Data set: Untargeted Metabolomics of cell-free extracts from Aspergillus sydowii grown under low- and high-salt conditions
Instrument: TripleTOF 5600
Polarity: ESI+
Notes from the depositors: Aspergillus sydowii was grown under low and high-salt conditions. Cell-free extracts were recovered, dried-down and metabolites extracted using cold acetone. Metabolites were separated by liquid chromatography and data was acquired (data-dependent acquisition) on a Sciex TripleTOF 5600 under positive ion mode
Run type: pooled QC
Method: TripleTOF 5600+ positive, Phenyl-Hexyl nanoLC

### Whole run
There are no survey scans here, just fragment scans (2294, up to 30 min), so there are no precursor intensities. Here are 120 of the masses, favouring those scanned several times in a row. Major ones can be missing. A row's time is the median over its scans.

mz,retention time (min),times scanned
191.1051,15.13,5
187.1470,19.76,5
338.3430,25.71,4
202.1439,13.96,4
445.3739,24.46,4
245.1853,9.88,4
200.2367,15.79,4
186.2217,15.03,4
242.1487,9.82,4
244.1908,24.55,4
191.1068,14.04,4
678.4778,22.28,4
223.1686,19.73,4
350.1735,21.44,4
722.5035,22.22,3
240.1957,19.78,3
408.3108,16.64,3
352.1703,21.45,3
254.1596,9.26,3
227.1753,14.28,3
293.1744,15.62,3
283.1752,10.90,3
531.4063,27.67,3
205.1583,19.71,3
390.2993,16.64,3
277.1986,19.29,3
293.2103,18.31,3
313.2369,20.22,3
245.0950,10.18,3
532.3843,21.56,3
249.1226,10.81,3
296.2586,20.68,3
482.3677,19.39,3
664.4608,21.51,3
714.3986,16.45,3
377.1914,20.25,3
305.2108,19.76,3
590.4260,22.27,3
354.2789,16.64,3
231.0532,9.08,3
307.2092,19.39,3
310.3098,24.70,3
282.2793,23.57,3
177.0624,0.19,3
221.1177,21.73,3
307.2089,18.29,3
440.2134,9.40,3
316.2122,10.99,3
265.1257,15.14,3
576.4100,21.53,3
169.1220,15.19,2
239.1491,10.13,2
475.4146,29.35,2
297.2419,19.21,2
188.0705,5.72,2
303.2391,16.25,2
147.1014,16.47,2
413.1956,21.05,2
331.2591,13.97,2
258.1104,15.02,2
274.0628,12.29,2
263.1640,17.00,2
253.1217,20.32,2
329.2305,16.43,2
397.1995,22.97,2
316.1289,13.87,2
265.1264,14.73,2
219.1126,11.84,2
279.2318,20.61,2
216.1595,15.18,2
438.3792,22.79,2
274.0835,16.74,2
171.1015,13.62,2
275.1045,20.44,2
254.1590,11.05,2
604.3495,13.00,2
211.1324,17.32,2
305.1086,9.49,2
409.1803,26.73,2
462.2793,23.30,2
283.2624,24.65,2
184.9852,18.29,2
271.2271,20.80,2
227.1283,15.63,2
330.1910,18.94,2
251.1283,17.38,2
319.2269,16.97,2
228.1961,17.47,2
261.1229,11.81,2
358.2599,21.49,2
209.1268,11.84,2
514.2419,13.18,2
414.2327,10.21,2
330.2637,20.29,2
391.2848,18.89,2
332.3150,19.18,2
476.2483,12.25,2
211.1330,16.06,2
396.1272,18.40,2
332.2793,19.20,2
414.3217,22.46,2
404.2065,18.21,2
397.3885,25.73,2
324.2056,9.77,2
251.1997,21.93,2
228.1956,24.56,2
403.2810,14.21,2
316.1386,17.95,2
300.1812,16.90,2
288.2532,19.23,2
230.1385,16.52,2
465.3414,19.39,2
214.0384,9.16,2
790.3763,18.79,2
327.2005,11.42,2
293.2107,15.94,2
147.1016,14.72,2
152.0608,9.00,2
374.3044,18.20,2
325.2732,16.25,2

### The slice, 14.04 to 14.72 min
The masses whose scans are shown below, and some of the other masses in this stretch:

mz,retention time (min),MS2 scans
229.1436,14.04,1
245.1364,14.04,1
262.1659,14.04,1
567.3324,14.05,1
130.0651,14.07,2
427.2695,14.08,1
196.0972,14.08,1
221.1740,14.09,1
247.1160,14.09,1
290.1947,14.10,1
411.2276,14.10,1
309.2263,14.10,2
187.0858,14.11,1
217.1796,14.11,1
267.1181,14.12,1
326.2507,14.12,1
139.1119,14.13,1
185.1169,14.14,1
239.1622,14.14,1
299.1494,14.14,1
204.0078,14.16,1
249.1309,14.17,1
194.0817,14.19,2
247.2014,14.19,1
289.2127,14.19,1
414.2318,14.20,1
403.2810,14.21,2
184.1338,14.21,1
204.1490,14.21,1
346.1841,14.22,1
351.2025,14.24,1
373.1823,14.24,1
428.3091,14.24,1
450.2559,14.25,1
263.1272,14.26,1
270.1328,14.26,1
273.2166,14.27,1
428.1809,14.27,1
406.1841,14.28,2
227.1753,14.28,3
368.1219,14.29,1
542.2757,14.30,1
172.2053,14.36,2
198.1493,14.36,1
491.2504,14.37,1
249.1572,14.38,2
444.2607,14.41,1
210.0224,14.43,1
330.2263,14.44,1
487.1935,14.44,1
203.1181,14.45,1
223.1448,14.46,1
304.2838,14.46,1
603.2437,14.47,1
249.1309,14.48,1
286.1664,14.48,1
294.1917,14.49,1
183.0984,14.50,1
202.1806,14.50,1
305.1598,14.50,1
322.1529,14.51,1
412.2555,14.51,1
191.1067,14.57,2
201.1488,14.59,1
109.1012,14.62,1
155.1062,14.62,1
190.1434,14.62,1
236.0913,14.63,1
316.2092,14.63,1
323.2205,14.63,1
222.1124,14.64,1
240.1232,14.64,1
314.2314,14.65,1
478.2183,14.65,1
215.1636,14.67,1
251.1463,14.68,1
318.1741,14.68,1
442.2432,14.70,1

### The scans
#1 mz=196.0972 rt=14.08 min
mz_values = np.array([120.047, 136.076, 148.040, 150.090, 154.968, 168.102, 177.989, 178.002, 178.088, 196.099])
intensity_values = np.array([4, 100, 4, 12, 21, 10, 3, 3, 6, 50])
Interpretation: Ion formula probably C10H14NO3+. This ion alone may not settle the call.
Fragment ions: 196.099 C10H14NO3+ precursor | 168.102 C9H14NO2+ loss of CO

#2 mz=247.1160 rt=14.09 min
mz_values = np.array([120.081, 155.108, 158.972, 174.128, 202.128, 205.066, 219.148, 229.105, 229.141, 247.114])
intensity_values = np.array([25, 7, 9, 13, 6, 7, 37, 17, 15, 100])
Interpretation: Neutral losses: H2O to 229.105. Small ions: 174.128 C12H16N+, 120.081 C8H10N+. No confident formula. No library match.

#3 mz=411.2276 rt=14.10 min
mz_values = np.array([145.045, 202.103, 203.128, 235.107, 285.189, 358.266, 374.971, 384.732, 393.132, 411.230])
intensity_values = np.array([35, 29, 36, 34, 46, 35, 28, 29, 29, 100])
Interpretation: No confident formula. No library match.

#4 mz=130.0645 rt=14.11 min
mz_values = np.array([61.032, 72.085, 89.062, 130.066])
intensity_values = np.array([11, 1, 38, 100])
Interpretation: Ion formula probably C9H8N+.

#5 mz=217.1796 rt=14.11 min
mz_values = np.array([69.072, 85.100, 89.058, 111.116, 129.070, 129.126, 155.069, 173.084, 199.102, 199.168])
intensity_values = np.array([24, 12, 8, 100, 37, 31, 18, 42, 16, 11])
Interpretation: Ion formula probably C12H25O3+. This ion alone may not settle the call.

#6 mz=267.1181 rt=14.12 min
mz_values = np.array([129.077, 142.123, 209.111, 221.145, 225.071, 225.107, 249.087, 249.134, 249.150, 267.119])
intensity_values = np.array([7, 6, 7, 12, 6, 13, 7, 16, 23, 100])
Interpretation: Neutral losses: C2H2O to 225.107, C3H6 to 225.071. No confident formula. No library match.

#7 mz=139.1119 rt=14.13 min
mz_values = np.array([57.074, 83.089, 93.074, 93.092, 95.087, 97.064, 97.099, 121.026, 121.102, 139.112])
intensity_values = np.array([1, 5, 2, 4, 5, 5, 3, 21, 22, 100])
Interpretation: Ion formula C9H15O+; adduct and structure open.

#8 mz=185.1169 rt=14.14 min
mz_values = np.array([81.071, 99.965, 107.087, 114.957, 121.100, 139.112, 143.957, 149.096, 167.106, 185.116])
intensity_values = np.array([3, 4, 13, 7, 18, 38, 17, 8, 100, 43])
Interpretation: Likely formula C10H16O3 ([M+H]+, ion C10H17O3+).
Fragment ions: 185.116 C10H17O3+ precursor | 167.106 C10H15O2+ loss of H2O | 149.096 C10H13O+ loss of 2 H2O | 139.112 C9H15O+ loss of CH2O2 | 107.087 C8H11+ loss of C2H6O3

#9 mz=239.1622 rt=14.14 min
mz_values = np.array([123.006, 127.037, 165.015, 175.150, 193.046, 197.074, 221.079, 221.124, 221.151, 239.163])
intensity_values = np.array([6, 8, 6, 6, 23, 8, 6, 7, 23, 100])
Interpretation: Ion formula probably C14H23O3+. A better scan would help confirm this.

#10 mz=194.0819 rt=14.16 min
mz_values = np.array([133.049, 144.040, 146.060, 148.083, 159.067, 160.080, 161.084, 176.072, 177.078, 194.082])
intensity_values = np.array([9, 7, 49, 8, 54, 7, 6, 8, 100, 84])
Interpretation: Likely formula C10H11NO3 ([M+H]+, ion C10H12NO3+).
Fragment ions: 194.082 C10H12NO3+ precursor | 177.078 C10H11NO2+• | 159.067 C10H9NO+• | 146.060 C9H8NO+ loss of CH4O2

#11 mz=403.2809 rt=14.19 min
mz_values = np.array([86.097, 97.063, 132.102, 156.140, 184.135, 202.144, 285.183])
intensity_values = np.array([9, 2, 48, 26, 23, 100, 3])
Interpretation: Ion formula C20H39N2O6+; adduct and structure open. Class: Carboxylic acids and derivatives.
Fragment ions: 202.144 C10H20NO3+ | 184.135 C10H18NO2+ | 156.140 C9H18NO+ | 132.102 C6H14NO2+ | 86.097 C5H12N+

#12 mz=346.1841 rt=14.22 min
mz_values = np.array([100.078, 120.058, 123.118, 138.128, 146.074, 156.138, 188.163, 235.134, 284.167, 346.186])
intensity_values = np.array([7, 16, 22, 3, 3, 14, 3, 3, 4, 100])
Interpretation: Small ions: 138.128 C9H16N+, 123.118 C9H15+. Ranked ion formulas (unconfirmed): C16H28NO7+ 0.29; C20H28NO2S+ 0.19. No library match.

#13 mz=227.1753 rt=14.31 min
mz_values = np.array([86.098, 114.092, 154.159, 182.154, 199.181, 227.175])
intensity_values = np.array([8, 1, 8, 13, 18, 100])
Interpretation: Likely formula C12H22N2O2 ([M+H]+, ion C12H23N2O2+). Class: Carboxylic acids and derivatives.
Chance of each structure for C12H22N2O2 [M+H]+: Cyclo(L-leucyl-leucyl), CC(C)CC1NC(=O)C(CC(C)C)NC1=O: 0.28 | Cyclo-(Leu-Ile), CCC(C)C1N=C(O)C(CC(C)C)N=C1O: 0.14 | cyclo(L-isoleucyl-isoleucyl), CCC(C)C1NC(=O)C(C(C)CC)NC1=O: 0.07 | none of these: 0.51
Fragment ions: 227.175 C12H23N2O2+ precursor | 199.181 C11H23N2O+ loss of CO | 182.154 C11H20NO+ loss of CH3NO | 154.159 C10H20N+ loss of C2H3NO2 | 114.092 C6H12NO+ loss of C6H11NO

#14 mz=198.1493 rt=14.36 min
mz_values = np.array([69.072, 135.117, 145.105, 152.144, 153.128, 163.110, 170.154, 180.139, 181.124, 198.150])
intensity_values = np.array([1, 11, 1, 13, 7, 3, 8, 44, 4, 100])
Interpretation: Ion formula C11H20NO2+; adduct and structure open.
Chance of each structure for C11H19NO2 [M+H]+: azacyclododecane-2,12-dione, O=C1CCCCCCCCCC(=O)N1: 0.11 | none of these: 0.89
Fragment ions: 198.150 C11H20NO2+ precursor | 181.124 C11H17O2+ loss of NH3 | 180.139 C11H18NO+ loss of H2O | 170.154 C10H20NO+ loss of CO | 153.128 C10H17O+ loss of CH3NO | 152.144 C10H18N+ loss of CH2O2 | 135.117 C10H15+ loss of CH5NO2

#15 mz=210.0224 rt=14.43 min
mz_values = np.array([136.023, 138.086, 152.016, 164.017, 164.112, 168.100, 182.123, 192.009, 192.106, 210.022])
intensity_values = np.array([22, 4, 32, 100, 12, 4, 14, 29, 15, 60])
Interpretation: Likely formula C9H7NO3S ([M+H]+, ion C9H8NO3S+).
Fragment ions: 210.022 C9H8NO3S+ precursor | 164.017 C8H6NOS+ loss of CH2O2 | 152.016 C7H6NOS+ loss of C2H2O2 | 136.023 C7H6NS+ loss of C2H2O3

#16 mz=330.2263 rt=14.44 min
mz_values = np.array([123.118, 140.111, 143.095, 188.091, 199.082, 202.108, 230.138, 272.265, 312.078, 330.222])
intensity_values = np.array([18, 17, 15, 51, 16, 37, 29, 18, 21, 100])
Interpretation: Small ions: 123.118 C9H15+. Ranked ion formulas (unconfirmed): C17H32NO5+ 0.16. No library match.

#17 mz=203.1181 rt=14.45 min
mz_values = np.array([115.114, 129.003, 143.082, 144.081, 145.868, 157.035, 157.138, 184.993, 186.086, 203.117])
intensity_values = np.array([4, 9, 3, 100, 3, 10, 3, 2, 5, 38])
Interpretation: Likely formula C12H14N2O ([M+H]+, ion C12H15N2O+). Class: Indoles and derivatives.
Chance of each structure for C12H14N2O [M+H]+: N-Acetyltryptamine, CC(=O)NCCc1c[nH]c2ccccc12: 0.35 | none of these: 0.65
Fragment ions: 203.117 C12H15N2O+ precursor | 144.081 C10H10N+ loss of C2H5NO

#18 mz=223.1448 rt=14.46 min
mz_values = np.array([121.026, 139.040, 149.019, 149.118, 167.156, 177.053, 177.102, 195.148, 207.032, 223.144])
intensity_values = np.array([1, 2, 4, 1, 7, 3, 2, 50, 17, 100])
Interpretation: Ion formula C12H19N2O2+; adduct and structure open.
Fragment ions: 223.144 C12H19N2O2+ precursor | 195.148 C11H19N2O+ loss of CO | 167.156 C10H19N2+ loss of C2O2

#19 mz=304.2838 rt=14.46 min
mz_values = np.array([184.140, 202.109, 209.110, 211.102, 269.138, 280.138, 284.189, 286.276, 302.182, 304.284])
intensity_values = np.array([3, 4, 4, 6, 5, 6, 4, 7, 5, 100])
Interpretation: Ion formula probably C17H38NO3+.

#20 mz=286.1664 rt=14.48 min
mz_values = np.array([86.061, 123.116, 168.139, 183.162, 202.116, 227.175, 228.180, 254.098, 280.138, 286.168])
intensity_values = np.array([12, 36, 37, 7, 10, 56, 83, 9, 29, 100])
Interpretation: Small ions: 123.116 C9H15+, 86.061 C4H8NO+. No confident formula. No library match.

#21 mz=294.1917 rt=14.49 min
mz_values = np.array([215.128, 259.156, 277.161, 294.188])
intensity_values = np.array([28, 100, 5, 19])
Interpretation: Likely formula C13H24O6 ([M+NH4]+, ion C13H28NO6+).
Chance of each structure for C13H24O6 [M+NH4]+: bis(2-hydroxyethyl) nonanedioate, O=C(CCCCCCCC(=O)OCCO)OCCO: 0.43 | 9-[2-(2-hydroxyethoxy)ethoxy]-9-oxononanoic acid, O=C(O)CCCCCCCC(=O)OCCOCCO: 0.18 | bis(2-hydroxyethyl) 2,2-di(propan-2-yl)propanedioate, CC(C)C(C(=O)OCCO)(C(=O)OCCO)C(C)C: 0.07 | none of these: 0.32
Fragment ions: 294.188 C13H28NO6+ precursor | 259.156 C13H23O5+ loss of H2O + NH3 | 215.128 C11H19O4+

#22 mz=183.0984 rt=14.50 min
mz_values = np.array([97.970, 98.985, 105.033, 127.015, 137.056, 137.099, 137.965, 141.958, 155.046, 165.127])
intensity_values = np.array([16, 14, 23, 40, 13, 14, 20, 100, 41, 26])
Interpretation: Ion formula probably C6H11N6O+. The call may need more than this one scan.

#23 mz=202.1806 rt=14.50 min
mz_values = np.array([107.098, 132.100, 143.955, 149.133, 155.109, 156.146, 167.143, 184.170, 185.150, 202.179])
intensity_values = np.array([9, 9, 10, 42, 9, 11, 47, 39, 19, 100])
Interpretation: Ion formula C11H24NO2+; adduct and structure open.
Chance of each structure: 11-aminoundecanoicacid, NCCCCCCCCCCC(=O)O as [M+H]+: 0.15 | gamma-Undecalactone, CCCCCCCC1CCC(=O)O1 as [M+NH4]+: 0.06 | none of these: 0.79
Fragment ions: 202.179 C11H24NO2+ precursor | 184.170 C11H22NO+ loss of H2O | 167.143 C11H19O+ loss of H2O + NH3 | 149.133 C11H17+ loss of 2 H2O + NH3

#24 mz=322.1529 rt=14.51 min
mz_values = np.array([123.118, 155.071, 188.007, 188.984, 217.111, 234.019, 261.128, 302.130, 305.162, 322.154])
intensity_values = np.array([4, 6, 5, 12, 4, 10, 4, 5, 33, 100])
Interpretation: Small ions: 155.071 C8H11O3+, 123.118 C9H15+. No confident formula. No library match.

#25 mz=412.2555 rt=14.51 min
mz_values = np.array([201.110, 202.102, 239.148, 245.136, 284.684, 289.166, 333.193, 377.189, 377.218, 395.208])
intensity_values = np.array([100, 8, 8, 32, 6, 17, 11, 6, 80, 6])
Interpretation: Neutral losses: H2O + NH3 to 377.218. No confident formula. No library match.

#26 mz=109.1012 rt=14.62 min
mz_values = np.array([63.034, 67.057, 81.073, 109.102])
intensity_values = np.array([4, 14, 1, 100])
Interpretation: Ion formula probably C8H13+. May be an in-source fragment.

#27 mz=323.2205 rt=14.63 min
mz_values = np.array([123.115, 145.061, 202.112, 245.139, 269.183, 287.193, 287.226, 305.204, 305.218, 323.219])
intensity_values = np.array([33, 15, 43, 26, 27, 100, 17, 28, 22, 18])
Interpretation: Ion formula probably C19H31O4+. A better scan would help confirm this. Much of the strong signal is not assigned to this ion.

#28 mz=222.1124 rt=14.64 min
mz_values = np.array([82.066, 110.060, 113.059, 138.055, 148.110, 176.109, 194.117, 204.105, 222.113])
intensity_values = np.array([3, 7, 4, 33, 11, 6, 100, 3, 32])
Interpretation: Likely formula C12H15NO3 ([M+H]+, ion C12H16NO3+).
Chance of each structure for C12H15NO3 [M+H]+: CCC(C)C1C(=O)OCc2ccc(C=O)n21: 0.42 | Cc1ccc(C=O)n1C1C(=O)OC(C)C1C (in silico): 0.03 | none of these: 0.55
Fragment ions: 222.113 C12H16NO3+ precursor | 194.117 C11H16NO2+ loss of CO | 138.055 C7H8NO2+ loss of C5H8O | 113.059 C6H9O2+ loss of C6H7NO | 110.060 C6H8NO+ loss of C6H8O2

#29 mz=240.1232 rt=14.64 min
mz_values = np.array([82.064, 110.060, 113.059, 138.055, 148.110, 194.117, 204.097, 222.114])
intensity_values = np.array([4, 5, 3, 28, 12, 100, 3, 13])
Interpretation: Likely formula C12H17NO4 ([M+H]+, ion C12H18NO4+).
Fragment ions: 222.114 C12H16NO3+ loss of H2O | 194.117 C11H16NO2+ loss of CH2O2 | 138.055 C7H8NO2+ loss of C5H10O2 | 110.060 C6H8NO+ loss of C6H10O3

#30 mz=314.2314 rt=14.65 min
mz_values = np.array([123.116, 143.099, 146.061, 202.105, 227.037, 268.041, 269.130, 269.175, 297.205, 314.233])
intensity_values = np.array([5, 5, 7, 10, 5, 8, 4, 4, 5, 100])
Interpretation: Neutral losses: NH3 to 297.205, C2H7N to 269.175. No confident formula. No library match.

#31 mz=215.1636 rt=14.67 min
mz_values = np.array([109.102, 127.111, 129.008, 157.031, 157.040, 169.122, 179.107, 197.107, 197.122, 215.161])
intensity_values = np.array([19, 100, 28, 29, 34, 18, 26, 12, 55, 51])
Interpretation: Ion formula probably C12H23O3+.

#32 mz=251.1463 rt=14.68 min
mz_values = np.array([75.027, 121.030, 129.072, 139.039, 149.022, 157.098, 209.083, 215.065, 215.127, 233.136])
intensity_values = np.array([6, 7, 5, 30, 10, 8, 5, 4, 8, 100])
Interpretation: Neutral losses: H2O to 233.136. Ranked ion formulas (unconfirmed): C15H23OS+ 0.25. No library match.

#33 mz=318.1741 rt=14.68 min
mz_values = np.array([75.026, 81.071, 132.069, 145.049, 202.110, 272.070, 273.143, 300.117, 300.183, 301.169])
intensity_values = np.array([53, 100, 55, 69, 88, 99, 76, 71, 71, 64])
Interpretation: No confident formula. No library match.

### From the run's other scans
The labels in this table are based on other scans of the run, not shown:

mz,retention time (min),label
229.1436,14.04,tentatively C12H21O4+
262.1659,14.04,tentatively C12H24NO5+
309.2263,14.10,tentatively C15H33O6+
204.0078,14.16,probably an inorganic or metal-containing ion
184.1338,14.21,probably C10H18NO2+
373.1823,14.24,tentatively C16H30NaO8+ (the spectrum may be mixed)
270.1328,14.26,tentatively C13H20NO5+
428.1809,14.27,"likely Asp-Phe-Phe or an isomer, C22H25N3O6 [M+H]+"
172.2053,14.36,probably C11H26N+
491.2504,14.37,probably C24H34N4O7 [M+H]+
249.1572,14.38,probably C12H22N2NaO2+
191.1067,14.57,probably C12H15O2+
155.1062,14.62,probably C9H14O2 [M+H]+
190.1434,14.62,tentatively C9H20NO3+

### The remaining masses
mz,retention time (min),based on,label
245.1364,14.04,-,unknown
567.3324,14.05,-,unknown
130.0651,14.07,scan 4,tentatively C9H8N+
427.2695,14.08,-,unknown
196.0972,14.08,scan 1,tentatively C10H14NO3+
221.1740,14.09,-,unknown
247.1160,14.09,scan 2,unknown
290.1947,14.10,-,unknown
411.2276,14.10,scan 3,unknown
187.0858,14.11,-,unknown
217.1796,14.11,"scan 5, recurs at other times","tentatively C12H25O3+ (perhaps background, or a peak's tail)"
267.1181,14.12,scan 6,unknown
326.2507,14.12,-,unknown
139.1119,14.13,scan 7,probably C9H15O+
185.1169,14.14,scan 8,probably C10H16O3 [M+H]+
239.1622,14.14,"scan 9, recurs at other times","tentatively C14H23O3+ (perhaps background, or a peak's tail)"
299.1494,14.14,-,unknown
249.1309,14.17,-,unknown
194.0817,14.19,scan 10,probably C10H11NO3 [M+H]+
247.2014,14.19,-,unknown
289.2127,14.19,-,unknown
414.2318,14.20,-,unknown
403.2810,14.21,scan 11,C20H39N2O6+
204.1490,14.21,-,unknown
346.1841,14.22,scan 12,unknown
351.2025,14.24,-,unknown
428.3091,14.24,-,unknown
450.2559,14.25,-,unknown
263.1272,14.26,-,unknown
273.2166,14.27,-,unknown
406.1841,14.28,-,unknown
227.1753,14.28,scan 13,probably C12H22N2O2 [M+H]+
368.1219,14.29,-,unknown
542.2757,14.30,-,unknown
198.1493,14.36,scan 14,C11H20NO2+
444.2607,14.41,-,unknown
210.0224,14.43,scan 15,probably C9H7NO3S [M+H]+
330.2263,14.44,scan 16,unknown
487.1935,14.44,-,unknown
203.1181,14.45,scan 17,probably C12H14N2O [M+H]+
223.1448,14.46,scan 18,C12H19N2O2+
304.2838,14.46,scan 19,tentatively C17H38NO3+
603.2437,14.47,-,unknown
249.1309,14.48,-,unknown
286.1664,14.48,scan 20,unknown
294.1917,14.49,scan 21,probably C13H24O6 [M+NH4]+
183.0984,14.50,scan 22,tentatively C6H11N6O+
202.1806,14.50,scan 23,C11H24NO2+
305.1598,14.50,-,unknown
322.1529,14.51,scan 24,unknown
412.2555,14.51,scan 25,unknown
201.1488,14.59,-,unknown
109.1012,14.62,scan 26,tentatively C8H13+
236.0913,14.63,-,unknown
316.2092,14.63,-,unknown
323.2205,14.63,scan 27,tentatively C19H31O4+ (the spectrum may be mixed)
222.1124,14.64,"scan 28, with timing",probably [M+H-H2O]+ of the molecule that gives 240.1232 (C12H17NO4)
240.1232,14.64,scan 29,probably C12H17NO4 [M+H]+
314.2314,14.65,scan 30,unknown
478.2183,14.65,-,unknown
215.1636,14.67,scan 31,tentatively C12H23O3+
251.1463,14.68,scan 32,unknown
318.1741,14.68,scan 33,unknown
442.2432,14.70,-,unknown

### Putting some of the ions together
- At 14.64 min, 2 masses probably come from one molecule, C12H17NO4: 240.1232 [M+H]+ and 222.1124 [M+H-H2O]+.